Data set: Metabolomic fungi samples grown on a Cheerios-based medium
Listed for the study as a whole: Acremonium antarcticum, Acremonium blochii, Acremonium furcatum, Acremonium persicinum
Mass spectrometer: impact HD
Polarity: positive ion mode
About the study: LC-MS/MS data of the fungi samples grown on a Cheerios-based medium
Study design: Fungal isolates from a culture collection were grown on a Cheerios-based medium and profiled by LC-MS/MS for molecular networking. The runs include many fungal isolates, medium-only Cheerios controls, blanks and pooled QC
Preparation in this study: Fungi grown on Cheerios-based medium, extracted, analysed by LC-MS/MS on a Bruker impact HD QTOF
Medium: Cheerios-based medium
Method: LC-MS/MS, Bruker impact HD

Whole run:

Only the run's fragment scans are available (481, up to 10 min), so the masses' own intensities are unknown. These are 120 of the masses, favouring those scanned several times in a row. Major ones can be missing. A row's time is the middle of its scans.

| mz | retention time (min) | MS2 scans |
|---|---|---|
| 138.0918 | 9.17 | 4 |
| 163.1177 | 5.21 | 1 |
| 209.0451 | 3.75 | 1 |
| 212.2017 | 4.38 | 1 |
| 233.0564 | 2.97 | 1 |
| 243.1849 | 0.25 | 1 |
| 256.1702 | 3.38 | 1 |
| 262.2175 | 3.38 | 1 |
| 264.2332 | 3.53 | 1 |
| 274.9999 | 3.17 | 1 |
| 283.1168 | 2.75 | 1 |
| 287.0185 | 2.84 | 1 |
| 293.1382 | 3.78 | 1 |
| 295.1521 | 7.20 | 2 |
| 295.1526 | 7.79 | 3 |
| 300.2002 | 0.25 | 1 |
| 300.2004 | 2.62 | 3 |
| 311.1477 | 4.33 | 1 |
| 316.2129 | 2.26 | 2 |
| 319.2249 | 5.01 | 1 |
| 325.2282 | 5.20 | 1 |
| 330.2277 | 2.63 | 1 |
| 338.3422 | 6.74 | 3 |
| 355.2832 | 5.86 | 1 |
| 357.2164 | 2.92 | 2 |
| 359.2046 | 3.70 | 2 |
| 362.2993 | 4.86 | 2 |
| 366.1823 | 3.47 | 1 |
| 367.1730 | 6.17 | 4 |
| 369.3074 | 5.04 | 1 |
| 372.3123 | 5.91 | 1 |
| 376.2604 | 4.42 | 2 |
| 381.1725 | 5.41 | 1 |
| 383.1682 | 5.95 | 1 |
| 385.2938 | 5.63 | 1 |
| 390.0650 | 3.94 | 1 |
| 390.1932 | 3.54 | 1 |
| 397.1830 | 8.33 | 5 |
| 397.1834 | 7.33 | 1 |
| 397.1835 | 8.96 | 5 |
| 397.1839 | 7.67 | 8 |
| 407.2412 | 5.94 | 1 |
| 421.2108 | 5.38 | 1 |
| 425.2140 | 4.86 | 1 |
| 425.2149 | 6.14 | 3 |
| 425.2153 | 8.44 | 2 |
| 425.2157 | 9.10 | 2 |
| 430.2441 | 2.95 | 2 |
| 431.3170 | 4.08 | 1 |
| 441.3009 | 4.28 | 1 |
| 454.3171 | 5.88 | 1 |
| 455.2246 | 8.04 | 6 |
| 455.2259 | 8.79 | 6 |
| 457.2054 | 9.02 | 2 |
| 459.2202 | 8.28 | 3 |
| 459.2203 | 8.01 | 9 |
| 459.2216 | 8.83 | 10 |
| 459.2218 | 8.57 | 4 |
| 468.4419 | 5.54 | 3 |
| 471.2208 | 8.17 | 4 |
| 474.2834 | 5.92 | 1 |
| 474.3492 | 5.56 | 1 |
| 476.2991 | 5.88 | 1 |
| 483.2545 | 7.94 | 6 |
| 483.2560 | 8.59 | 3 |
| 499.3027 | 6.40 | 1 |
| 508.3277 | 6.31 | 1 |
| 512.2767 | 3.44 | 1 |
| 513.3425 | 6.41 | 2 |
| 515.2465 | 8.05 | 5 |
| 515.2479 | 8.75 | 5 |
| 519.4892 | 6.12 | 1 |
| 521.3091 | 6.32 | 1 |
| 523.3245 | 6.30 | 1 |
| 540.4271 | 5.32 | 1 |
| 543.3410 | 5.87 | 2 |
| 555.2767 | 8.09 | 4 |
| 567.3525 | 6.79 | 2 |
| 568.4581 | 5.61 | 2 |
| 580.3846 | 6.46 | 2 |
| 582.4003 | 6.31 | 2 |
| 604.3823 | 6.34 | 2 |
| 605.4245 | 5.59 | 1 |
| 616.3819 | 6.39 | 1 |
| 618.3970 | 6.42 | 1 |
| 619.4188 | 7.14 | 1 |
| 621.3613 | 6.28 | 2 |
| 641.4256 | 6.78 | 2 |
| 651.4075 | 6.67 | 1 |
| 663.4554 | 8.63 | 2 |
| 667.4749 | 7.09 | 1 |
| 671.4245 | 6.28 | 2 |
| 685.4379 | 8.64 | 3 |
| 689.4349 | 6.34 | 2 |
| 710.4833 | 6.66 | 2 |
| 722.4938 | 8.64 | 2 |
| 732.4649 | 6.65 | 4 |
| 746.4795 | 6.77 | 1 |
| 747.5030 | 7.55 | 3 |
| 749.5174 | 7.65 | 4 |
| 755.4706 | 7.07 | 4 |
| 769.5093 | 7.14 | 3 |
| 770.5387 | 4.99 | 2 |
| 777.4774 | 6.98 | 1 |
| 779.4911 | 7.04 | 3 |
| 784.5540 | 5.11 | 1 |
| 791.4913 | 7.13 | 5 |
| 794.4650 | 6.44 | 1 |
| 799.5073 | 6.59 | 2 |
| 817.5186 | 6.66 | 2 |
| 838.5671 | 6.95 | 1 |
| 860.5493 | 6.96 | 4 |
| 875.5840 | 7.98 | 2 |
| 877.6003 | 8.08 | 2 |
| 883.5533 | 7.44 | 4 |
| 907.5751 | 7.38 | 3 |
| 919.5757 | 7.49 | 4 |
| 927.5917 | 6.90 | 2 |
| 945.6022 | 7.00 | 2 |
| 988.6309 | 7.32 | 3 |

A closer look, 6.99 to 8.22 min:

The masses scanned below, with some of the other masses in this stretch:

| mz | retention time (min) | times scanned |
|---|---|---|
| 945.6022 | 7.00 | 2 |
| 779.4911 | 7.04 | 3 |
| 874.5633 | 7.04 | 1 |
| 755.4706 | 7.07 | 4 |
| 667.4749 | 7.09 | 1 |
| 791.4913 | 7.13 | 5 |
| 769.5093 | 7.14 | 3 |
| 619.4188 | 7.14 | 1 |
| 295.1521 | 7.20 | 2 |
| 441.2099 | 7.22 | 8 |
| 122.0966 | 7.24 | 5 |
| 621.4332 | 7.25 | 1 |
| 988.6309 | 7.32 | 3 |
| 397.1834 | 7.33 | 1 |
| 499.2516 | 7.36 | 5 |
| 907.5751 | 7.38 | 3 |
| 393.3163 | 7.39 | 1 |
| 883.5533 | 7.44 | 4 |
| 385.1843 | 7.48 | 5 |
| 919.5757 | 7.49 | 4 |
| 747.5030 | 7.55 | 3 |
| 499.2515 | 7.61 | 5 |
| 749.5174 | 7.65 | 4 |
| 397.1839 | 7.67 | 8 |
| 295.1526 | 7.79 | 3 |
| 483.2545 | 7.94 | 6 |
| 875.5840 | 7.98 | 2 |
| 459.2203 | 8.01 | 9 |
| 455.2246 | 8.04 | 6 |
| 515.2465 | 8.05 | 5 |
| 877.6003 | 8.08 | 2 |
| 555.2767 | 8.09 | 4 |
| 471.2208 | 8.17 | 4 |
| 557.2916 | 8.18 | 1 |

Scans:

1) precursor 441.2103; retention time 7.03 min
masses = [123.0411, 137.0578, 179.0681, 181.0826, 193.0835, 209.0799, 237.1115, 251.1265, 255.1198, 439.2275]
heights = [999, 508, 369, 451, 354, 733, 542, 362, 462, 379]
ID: Likely formula C20H34O9 ([M+Na]+, ion C20H34NaO9+). A better scan would help confirm this. (p = 0.80).
Peak formulas, by exact mass: 179.0681 = C8H12NaO3+ | 181.0826 = C8H14NaO3+ | 193.0835 = C9H14NaO3+ | 255.1198 = C11H20NaO5+

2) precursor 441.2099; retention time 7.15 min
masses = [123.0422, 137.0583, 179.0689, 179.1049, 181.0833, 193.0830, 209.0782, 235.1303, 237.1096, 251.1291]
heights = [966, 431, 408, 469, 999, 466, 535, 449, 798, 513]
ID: Likely formula C20H34O9 ([M+Na]+, ion C20H34NaO9+). A better scan would help confirm this. (p = 0.80).
Peak formulas, by exact mass: 181.0833 = C8H14NaO3+ | 193.0830 = C9H14NaO3+ | 235.1303 = C12H20NaO3+ | 251.1291 = C14H19O4+

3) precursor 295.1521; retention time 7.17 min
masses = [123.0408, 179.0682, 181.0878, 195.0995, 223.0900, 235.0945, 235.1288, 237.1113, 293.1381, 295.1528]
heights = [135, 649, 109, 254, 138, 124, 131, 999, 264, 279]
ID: Ion formula probably C14H24NaO5+.

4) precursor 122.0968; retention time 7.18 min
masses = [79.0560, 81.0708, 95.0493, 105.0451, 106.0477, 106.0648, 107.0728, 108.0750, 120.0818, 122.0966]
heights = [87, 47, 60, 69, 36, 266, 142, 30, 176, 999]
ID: Likely formula C8H11N ([M+H]+, ion C8H12N+).

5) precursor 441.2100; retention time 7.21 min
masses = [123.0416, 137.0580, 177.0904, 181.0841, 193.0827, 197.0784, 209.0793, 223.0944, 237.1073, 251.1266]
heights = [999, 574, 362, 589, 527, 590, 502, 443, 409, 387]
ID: Likely formula C20H34O9 ([M+Na]+, ion C20H34NaO9+). A better scan would help confirm this. (p = 0.80).
Peak formulas, by exact mass: 177.0904 = C11H13O2+ | 193.0827 = C9H14NaO3+ | 197.0784 = C8H14NaO4+

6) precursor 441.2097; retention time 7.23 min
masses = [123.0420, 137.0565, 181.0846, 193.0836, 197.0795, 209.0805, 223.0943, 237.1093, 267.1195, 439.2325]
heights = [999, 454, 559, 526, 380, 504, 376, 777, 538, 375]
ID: Likely formula C20H34O9 ([M+Na]+, ion C20H34NaO9+). A better scan would help confirm this. (p = 0.81).
Peak formulas, by exact mass: 193.0836 = C9H14NaO3+ | 267.1195 = C12H20NaO5+

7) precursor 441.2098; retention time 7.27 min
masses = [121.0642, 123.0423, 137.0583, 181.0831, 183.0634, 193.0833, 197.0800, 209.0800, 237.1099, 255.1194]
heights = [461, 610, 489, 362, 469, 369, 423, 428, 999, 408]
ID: Likely formula C20H34O9 ([M+Na]+, ion C20H34NaO9+). (p = 0.82).
Peak formulas, by exact mass: 121.0642 = C8H9O+ | 181.0831 = C8H14NaO3+ | 193.0833 = C9H14NaO3+ | 197.0800 = C10H13O4+ | 255.1194 = C11H20NaO5+

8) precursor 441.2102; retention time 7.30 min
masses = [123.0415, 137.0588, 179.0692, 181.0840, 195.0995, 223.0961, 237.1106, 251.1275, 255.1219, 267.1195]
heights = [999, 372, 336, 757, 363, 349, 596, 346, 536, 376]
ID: Likely formula C20H34O9 ([M+Na]+, ion C20H34NaO9+). A better scan would help confirm this. (p = 0.81).
Peak formulas, by exact mass: 179.0692 = C10H11O3+ | 223.0961 = C12H15O4+ | 251.1275 = C14H19O4+ | 255.1219 = C13H19O5+ | 267.1195 = C12H20NaO5+

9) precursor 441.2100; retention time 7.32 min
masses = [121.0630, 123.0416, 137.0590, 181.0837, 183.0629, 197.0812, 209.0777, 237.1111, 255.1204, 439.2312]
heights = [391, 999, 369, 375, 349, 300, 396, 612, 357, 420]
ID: Likely formula C20H34O9 ([M+Na]+, ion C20H34NaO9+). A better scan would help confirm this. (p = 0.79).
Peak formulas, by exact mass: 121.0630 = C6H10NaO+ | 181.0837 = C8H14NaO3+ | 183.0629 = C7H12NaO4+ | 197.0812 = C10H13O4+

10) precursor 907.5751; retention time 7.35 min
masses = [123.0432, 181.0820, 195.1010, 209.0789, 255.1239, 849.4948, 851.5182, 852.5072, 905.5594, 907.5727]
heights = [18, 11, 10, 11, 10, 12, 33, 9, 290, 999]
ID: Ion formula probably C48H84NaO14+. A better scan would help confirm this.

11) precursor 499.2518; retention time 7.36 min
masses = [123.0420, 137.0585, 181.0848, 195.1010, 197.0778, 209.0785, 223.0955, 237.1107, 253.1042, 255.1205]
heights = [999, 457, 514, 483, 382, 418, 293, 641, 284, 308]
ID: Tentative formulas, best first: C23H40NaO10+ 0.14.

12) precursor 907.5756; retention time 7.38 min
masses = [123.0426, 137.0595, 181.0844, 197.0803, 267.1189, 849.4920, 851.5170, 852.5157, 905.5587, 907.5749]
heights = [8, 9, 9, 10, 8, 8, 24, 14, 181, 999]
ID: Ion formula probably C48H84NaO14+. A better scan would help confirm this.

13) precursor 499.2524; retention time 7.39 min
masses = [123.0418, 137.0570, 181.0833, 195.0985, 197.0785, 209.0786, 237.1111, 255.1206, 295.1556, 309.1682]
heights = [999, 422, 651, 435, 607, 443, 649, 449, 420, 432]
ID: Tentative formulas, best first: C23H40NaO10+ 0.14.

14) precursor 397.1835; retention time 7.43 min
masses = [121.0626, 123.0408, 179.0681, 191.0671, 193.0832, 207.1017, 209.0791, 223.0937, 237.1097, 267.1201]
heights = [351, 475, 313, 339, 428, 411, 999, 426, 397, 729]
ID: Ion formula probably C20H29O8+. A better scan would help confirm this. Some main peaks are unassigned, so the spectrum may be mixed.

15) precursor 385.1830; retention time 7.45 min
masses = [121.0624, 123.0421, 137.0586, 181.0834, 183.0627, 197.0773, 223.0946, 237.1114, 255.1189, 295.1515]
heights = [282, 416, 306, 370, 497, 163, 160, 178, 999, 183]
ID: Ion formula probably C17H30NaO8+. (p = 0.60).
Peak formulas, by exact mass: 121.0624 = C6H10NaO+ | 181.0834 = C8H14NaO3+ | 183.0627 = C7H12NaO4+ | 197.0773 = C8H14NaO4+ | 223.0946 = C10H16NaO4+ | 255.1189 = C11H20NaO5+

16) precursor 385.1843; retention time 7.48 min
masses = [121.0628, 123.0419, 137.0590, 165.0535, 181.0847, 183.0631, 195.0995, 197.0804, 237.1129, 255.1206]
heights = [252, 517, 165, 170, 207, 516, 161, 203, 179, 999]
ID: Ion formula probably C17H30NaO8+. (p = 0.60).
Peak formulas, by exact mass: 121.0628 = C6H10NaO+ | 165.0535 = C9H9O3+ | 181.0847 = C10H13O3+ | 183.0631 = C7H12NaO4+ | 197.0804 = C10H13O4+

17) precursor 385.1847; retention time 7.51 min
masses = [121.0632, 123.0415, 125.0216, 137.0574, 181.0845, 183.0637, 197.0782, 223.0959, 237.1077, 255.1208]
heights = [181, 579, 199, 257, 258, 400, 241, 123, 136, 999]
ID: Ion formula probably C17H30NaO8+. (p = 0.60).
Peak formulas, by exact mass: 125.0216 = C4H6NaO3+ | 197.0782 = C8H14NaO4+

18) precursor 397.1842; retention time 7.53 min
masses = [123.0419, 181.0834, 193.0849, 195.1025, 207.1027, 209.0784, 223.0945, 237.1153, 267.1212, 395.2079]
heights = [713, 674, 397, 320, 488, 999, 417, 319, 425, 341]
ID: Ion formula probably C20H29O8+. A better scan would help confirm this.

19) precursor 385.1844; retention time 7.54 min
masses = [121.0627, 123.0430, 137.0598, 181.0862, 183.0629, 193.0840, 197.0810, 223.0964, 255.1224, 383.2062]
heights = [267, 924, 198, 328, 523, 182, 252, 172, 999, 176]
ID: Ion formula probably C17H30NaO8+. (p = 0.60).
Peak formulas, by exact mass: 121.0627 = C6H10NaO+ | 181.0862 = C10H13O3+ | 183.0629 = C7H12NaO4+ | 197.0810 = C10H13O4+ | 255.1224 = C13H19O5+

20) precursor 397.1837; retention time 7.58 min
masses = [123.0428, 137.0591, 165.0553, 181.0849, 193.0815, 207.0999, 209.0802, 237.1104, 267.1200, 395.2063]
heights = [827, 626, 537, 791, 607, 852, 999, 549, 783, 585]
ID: Ion formula probably C20H29O8+. A better scan would help confirm this. (p = 0.73).
Peak formulas, by exact mass: 165.0553 = C9H9O3+ | 181.0849 = C10H13O3+ | 207.0999 = C12H15O3+ | 267.1200 = C14H19O5+

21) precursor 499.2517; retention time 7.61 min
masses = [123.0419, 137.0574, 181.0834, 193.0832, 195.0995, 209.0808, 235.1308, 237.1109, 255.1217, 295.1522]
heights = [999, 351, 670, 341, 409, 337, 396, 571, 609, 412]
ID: Tentative formulas, best first: C23H40NaO10+ 0.15.

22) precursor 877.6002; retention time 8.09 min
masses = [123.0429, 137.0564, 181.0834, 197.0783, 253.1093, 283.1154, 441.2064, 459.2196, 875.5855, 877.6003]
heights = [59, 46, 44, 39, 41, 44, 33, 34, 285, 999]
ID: No annotation.

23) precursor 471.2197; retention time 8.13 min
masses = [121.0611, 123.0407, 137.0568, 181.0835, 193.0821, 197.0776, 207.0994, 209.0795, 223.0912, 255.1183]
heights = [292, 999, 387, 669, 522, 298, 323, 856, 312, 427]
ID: No confident match or formula.

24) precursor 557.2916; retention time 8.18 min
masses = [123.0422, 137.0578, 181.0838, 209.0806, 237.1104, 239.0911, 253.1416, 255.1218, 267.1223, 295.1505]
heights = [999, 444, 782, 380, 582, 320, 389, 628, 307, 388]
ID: Tentative formulas, best first: C26H46NaO11+ 0.12.

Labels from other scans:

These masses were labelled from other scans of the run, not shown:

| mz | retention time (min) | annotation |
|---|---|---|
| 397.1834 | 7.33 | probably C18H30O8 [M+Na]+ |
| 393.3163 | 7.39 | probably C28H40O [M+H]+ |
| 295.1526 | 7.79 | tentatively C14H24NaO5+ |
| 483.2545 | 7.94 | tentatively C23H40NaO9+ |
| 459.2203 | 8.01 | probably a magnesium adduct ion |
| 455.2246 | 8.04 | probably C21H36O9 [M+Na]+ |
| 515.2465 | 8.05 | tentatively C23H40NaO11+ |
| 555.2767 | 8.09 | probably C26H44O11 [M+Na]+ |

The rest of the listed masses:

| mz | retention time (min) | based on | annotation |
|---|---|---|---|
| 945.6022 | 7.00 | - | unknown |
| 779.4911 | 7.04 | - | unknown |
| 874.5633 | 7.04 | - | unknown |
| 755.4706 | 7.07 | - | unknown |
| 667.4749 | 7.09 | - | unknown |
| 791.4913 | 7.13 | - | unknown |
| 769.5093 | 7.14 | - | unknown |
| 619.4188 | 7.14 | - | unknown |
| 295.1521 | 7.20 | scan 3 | tentatively C14H24NaO5+ |
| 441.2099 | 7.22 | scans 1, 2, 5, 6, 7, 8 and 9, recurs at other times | probably C20H34O9 [M+Na]+ (perhaps background, or a peak's tail) |
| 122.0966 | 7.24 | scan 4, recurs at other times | probably C8H11N [M+H]+ (perhaps background, or a peak's tail) |
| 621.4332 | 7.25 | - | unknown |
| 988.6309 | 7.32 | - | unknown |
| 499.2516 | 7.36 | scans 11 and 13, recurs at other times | unknown (perhaps background, or a peak's tail) |
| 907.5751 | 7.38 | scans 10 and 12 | tentatively C48H84NaO14+ |
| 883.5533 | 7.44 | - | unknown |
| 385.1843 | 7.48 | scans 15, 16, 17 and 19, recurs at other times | tentatively C17H30NaO8+ (perhaps background, or a peak's tail) |
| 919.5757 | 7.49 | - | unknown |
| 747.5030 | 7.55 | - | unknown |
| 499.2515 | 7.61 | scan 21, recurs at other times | unknown (perhaps background, or a peak's tail) |
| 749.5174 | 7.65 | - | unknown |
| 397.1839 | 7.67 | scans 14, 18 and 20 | tentatively C20H29O8+ (the spectrum may be mixed) |
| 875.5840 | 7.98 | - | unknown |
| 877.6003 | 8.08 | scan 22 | unknown |
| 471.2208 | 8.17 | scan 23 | unknown |
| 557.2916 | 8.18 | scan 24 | unknown |